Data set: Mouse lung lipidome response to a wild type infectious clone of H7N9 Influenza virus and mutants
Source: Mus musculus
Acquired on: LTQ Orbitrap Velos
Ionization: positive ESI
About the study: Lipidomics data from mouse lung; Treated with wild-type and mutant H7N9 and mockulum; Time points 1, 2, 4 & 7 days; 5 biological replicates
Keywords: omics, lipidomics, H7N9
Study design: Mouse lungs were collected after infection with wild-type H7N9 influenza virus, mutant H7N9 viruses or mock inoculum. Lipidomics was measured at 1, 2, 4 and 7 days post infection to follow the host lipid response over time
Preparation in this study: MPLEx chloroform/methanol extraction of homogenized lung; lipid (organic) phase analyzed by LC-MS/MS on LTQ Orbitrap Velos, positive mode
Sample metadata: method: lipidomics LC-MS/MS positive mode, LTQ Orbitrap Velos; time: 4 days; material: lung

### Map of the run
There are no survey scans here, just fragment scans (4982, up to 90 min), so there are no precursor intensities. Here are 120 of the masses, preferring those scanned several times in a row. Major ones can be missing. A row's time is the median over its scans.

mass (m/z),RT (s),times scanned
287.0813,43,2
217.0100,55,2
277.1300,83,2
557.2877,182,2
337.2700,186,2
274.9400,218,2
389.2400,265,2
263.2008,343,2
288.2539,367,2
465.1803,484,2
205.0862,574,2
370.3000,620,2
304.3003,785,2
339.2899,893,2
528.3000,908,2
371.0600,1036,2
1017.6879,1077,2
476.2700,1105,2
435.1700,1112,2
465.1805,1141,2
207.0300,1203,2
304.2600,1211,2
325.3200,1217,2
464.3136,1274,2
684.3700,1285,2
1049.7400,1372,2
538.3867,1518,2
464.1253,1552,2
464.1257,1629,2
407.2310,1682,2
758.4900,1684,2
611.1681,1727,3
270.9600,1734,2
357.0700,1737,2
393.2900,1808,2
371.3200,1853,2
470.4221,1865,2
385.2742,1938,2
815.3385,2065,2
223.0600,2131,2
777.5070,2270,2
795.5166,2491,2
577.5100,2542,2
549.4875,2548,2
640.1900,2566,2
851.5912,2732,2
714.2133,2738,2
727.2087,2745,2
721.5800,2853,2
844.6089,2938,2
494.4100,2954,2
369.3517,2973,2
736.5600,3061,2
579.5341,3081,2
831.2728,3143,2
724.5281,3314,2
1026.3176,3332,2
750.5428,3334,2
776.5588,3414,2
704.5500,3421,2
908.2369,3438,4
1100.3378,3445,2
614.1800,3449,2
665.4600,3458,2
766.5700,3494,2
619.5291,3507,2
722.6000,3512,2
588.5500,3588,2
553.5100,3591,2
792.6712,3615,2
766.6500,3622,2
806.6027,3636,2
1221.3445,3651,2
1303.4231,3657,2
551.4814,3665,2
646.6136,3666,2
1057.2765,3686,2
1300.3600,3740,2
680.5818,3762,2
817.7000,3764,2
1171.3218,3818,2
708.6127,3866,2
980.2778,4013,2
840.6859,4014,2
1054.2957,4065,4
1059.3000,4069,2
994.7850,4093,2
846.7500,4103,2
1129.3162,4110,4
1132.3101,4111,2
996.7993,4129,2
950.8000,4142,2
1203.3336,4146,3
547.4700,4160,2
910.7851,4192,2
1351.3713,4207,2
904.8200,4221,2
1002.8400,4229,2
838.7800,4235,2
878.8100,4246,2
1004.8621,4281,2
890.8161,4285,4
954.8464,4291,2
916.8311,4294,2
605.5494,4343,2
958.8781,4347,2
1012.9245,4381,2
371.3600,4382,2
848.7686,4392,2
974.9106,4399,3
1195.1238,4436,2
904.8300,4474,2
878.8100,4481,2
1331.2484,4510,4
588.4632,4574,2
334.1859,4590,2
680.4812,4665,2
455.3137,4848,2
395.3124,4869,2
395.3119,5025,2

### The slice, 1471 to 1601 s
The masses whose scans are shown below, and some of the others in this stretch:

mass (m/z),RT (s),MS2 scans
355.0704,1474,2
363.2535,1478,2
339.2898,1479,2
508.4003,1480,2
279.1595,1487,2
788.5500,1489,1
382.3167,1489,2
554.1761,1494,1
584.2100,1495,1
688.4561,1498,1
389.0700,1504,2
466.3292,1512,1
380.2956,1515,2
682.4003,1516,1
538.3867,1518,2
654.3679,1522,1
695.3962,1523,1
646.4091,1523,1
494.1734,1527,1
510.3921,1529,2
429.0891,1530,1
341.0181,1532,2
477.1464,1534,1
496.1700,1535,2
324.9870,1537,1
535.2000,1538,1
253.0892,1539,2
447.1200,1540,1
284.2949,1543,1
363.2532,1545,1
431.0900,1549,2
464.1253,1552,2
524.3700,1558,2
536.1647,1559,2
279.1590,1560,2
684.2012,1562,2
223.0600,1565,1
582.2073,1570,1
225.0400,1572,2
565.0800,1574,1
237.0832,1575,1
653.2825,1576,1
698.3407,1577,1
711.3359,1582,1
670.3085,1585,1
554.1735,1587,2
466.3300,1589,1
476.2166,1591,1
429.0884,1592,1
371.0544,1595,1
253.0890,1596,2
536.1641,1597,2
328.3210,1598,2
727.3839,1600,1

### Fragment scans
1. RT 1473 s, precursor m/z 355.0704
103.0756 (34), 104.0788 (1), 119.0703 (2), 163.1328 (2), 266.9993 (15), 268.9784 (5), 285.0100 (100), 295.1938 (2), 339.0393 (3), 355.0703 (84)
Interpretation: Likely siloxane background ion.

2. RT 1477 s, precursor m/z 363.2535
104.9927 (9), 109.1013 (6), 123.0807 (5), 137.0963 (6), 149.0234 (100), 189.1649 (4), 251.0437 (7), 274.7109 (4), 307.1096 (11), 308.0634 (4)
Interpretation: Ion C22H35O4+, likely [M+H]+ of C22H34O4; structure open. A better scan would help confirm this.
Peak assignments:
- 189.1649 C14H21+
- 149.0234 C8H5O3+
- 137.0963 C9H13O+
- 123.0807 C8H11O+
- 109.1013 C8H13+

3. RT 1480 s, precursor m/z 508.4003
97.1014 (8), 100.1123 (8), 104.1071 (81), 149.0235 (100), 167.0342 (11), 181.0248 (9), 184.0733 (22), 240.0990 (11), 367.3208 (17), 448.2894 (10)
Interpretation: Fragments with one fitting formula: 104.1071 C5H14NO+, 100.1123 C6H14N+, 97.1014 C7H13+.

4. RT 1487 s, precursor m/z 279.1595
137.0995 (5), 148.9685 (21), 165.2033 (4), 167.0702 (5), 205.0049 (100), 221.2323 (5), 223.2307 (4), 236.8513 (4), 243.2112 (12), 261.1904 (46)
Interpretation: Composition C16H23O4+; not identified further. A better scan would help confirm this. Some main peaks are unassigned, so the spectrum may be mixed.

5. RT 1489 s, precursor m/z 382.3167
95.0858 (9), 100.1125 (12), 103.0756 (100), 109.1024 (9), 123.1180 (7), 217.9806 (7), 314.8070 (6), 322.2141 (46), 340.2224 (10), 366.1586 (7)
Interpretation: Fragments with one fitting formula: 103.0756 C5H11O2+, 100.1125 C6H14N+, 95.0858 C7H11+.

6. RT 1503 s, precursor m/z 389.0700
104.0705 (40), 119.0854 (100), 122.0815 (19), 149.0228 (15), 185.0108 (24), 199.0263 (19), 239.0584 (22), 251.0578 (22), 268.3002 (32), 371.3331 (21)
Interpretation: Fragments with one fitting formula: 122.0815 C4H12NO3+, 119.0854 C9H11+, 104.0705 C4H10NO2+.

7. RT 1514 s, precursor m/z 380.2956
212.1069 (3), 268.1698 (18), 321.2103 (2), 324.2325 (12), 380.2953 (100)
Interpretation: Ion C26H38NO+, likely [M+H]+ of C26H37NO; structure open.
Peak assignments:
- 380.2953 precursor
- 324.2325 C22H30NO+ loss of C4H8
- 268.1698 C18H22NO+
- 212.1069 C14H14NO+
Chance of each structure for C26H37NO [M+H]+:
- 2-phenyl-N-(2,4,6-tritert-butylphenyl)acetamide, CC(C)(C)c1cc(C(C)(C)C)c(NC(=O)Cc2ccccc2)c(C(C)(C)C)c1, p=22%
- Cc1ccc(C(=O)Nc2c(C(C)(C)C)cc(C(C)(C)C)cc2C(C)(C)C)cc1 (in silico), p=4%
- none of these, p=74%

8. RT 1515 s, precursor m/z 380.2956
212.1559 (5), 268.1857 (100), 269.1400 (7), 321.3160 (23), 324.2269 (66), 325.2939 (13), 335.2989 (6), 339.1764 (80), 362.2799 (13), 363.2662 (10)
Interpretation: Composition C26H38NO+; not identified further. A better scan would help confirm this. Some main peaks are unassigned, so the spectrum may be mixed.

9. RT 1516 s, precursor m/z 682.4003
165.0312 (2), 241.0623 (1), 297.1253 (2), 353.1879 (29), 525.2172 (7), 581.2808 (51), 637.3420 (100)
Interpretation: Losses from the precursor: C2H7N to 637.3420.

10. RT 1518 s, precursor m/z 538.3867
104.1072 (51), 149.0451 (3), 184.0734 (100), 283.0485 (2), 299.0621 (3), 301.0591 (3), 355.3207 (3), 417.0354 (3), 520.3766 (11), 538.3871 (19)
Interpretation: Lipid: LPC 19:0 (C27H56NO7P, [M+H]+). The spectrum gives chain length, not branching or attachment site.
Peak assignments:
- 538.3871 precursor
- 520.3766 C27H55NO6P+ loss of H2O
- 184.0734 C5H15NO4P+
- 104.1072 C5H14NO+

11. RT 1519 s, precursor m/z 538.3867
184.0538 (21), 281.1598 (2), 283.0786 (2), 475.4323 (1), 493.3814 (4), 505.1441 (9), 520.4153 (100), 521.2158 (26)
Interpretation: Composition C27H57NO7P+; not identified further. A better scan would help confirm this. Some main peaks are unassigned, so the spectrum may be mixed.

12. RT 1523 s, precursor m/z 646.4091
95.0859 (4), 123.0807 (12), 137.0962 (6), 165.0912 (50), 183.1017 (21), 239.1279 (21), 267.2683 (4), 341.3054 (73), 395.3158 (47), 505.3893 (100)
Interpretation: Best ion formula, uncertain: C33H61NO9P+.
Peak assignments:
- 505.3893 C31H53O5+
- 395.3158 C24H43O4+
- 341.3054 C21H41O3+
- 267.2683 C18H35O+
- 239.1279 C13H19O4+
- 183.1017 C10H15O3+
- 165.0912 C10H13O2+
- 137.0962 C9H13O+
- 123.0807 C8H11O+
- 95.0859 C7H11+

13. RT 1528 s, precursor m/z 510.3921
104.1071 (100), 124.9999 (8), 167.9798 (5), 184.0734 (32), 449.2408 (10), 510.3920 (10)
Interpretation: Probably LPC O-18:0, C26H56NO6P, as [M+H]+.
Peak assignments:
- 510.3920 precursor
- 184.0734 C5H15NO4P+
- 124.9999 C2H6O4P+
- 104.1071 C5H14NO+

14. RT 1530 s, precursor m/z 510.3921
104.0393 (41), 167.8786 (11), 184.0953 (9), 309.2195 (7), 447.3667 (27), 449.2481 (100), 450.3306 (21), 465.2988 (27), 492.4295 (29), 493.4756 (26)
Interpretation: Best ion formula, uncertain: C26H57NO6P+. Some main peaks are unassigned, so the spectrum may be mixed.

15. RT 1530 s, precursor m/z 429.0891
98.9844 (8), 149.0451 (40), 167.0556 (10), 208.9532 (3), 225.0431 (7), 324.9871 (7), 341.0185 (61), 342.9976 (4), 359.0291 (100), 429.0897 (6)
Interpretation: Likely siloxane background ion.

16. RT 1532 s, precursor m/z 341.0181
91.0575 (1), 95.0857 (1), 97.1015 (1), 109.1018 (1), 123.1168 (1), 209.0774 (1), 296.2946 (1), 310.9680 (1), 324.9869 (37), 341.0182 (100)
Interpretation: Ranked ion formulas (unconfirmed): C10H15O9P2+ 0.41; C14H14ClN2O2S2+ 0.29.

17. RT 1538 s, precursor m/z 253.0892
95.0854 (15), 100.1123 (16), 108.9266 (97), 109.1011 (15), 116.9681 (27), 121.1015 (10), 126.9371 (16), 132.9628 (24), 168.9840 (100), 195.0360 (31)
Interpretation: Fragments with one fitting formula: 121.1015 C9H13+, 109.1011 C8H13+, 95.0854 C7H11+.

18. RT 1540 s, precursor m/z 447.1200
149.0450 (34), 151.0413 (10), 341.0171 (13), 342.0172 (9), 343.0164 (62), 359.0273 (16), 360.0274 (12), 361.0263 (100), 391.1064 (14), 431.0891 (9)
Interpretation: Unassigned.

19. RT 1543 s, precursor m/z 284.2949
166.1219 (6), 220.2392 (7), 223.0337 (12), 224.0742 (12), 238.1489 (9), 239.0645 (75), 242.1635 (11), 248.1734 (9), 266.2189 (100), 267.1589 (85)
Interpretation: Best ion formula, uncertain: C18H38NO+. Some main peaks are unassigned, so the spectrum may be mixed.

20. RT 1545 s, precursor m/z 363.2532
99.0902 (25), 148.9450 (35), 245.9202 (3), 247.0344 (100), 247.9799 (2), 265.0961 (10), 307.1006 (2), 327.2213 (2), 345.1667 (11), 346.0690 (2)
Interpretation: Composition C22H35O4+; not identified further. A better scan would help confirm this. Some main peaks are unassigned, so the spectrum may be mixed.

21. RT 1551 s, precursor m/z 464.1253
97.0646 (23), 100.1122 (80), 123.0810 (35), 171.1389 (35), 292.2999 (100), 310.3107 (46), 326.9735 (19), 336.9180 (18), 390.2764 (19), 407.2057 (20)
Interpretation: Fragments with one fitting formula: 171.1389 C10H19O2+, 123.0810 C8H11O+, 100.1122 C6H14N+.

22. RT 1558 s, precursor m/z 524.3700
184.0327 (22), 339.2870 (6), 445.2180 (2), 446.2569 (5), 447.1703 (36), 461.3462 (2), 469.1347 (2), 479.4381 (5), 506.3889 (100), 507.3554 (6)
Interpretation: Best ion formula, uncertain: C26H55NO7P+. A better scan would help confirm this. Some main peaks are unassigned, so the spectrum may be mixed.

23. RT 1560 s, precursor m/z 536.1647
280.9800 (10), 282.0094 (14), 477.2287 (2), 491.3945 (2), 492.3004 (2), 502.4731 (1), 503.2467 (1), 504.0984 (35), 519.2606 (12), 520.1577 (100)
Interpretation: Likely siloxane background ion. A better scan would help confirm this.

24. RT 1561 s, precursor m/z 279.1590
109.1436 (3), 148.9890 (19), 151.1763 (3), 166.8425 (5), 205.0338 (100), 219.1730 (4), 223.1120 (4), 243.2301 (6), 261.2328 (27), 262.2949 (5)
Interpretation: Composition C16H23O4+; not identified further. A better scan would help confirm this. Some main peaks are unassigned, so the spectrum may be mixed.

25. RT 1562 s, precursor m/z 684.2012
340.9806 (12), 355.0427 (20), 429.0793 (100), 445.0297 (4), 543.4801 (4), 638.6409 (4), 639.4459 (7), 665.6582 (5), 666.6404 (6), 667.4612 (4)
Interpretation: Likely siloxane background ion. A better scan would help confirm this.

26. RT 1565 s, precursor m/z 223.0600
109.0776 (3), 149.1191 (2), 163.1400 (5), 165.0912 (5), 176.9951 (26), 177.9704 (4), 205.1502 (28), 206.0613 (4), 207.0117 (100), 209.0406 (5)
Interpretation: Likely siloxane background ion. A better scan would help confirm this.

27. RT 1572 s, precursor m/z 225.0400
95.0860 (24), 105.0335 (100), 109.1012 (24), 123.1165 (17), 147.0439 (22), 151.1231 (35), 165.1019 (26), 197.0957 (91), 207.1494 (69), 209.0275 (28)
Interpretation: Unknown.

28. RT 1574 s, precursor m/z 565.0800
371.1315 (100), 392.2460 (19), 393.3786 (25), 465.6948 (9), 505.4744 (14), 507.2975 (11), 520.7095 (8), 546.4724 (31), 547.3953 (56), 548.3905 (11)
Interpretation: Best ion formula, uncertain: C16H27N2O16P2+. A better scan would help confirm this. Some main peaks are unassigned, so the spectrum may be mixed.

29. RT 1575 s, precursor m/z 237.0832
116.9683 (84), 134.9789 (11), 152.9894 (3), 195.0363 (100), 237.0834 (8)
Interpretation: Likely inorganic or metal-containing ion.

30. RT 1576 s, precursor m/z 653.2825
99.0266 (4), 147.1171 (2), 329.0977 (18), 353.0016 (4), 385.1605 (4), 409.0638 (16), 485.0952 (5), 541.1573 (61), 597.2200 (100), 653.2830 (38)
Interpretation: Ranked ion formulas (unconfirmed): C36H42N2NaO8+ 0.17. Losses from the precursor: C4H8 to 597.2200.

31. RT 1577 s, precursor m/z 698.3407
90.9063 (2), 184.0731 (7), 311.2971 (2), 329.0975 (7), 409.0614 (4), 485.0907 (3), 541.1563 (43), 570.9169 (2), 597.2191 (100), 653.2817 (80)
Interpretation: Ranked ion formulas (unconfirmed): C34H52NO14+ 0.10. Losses from the precursor: C2H7N to 653.2817.

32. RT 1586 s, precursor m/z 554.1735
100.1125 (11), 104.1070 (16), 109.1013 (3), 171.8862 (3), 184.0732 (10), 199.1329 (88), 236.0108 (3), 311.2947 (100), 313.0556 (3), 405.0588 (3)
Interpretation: Fragments with one fitting formula: 104.1070 C5H14NO+, 100.1125 C6H14N+.

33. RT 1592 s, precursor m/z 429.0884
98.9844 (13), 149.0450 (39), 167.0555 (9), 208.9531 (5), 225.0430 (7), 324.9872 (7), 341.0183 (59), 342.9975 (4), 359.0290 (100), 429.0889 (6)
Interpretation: Likely siloxane background ion.

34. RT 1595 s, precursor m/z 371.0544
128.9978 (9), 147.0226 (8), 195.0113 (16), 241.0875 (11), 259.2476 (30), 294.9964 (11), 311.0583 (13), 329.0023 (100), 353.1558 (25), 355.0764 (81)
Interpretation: Likely metal adduct ion. A better scan would help confirm this.

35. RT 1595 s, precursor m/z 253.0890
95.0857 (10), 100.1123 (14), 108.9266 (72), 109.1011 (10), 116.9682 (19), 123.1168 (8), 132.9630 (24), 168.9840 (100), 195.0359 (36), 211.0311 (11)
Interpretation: Fragments with one fitting formula: 123.1168 C9H15+, 109.1011 C8H13+, 95.0857 C7H11+.

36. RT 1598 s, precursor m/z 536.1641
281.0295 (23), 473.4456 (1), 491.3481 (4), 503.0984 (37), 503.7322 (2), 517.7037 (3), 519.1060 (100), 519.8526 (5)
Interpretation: Likely siloxane background ion. A better scan would help confirm this.

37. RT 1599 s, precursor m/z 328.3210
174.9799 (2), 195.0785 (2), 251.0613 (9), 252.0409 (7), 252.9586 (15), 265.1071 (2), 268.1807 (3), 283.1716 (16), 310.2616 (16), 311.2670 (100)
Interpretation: Composition C20H42NO2+; not identified further. Some main peaks are unassigned, so the spectrum may be mixed.

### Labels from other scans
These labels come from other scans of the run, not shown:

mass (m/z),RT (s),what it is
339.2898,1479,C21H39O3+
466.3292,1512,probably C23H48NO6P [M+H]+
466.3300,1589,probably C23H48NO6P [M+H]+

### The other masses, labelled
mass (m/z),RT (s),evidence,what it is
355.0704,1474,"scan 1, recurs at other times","probably a siloxane background ion (perhaps background, or a peak's tail)"
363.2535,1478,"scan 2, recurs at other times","probably C22H34O4 [M+H]+ (perhaps background, or a peak's tail)"
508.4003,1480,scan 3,unassigned
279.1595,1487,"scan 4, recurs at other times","probably C16H23O4+ (the spectrum may be mixed) (perhaps background, or a peak's tail)"
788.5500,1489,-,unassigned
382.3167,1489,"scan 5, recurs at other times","unassigned (perhaps background, or a peak's tail)"
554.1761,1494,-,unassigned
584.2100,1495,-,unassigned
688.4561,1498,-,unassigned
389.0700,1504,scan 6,unassigned
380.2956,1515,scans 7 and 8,probably C26H37NO [M+H]+
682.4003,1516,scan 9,unassigned
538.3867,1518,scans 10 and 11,"LPC 19:0, C27H56NO7P [M+H]+"
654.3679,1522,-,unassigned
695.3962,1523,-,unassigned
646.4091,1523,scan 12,tentatively C33H61NO9P+
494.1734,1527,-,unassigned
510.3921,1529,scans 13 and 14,"likely LPC O-18:0, C26H56NO6P [M+H]+"
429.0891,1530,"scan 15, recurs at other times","probably a siloxane background ion (perhaps background, or a peak's tail)"
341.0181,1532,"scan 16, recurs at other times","unassigned (perhaps background, or a peak's tail)"
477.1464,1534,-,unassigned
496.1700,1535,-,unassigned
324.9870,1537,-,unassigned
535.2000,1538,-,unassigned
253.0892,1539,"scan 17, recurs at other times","unassigned (perhaps background, or a peak's tail)"
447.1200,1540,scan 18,unassigned
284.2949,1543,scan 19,tentatively C18H38NO+ (the spectrum may be mixed)
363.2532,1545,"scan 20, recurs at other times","probably C22H35O4+ (the spectrum may be mixed) (perhaps background, or a peak's tail)"
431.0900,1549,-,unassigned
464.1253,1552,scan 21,unassigned
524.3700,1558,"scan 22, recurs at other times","tentatively C26H55NO7P+ (the spectrum may be mixed) (perhaps background, or a peak's tail)"
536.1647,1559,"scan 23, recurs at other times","probably a siloxane background ion (perhaps background, or a peak's tail)"
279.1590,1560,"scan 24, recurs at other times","probably C16H23O4+ (the spectrum may be mixed) (perhaps background, or a peak's tail)"
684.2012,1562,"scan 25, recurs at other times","probably a siloxane background ion (perhaps background, or a peak's tail)"
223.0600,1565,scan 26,probably a siloxane background ion
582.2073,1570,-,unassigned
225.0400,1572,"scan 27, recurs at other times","unassigned (perhaps background, or a peak's tail)"
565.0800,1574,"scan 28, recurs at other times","tentatively C16H27N2O16P2+ (the spectrum may be mixed) (perhaps background, or a peak's tail)"
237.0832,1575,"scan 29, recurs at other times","probably an inorganic or metal-containing ion (perhaps background, or a peak's tail)"
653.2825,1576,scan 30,unassigned
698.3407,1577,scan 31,unassigned
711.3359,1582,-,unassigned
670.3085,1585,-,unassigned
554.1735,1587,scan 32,unassigned
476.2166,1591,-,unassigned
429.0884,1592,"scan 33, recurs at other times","probably a siloxane background ion (perhaps background, or a peak's tail)"
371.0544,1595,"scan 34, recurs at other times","probably a metal adduct ion (perhaps background, or a peak's tail)"
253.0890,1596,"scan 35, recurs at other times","unassigned (perhaps background, or a peak's tail)"
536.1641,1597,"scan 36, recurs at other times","probably a siloxane background ion (perhaps background, or a peak's tail)"
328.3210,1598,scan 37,probably C20H42NO2+ (the spectrum may be mixed)
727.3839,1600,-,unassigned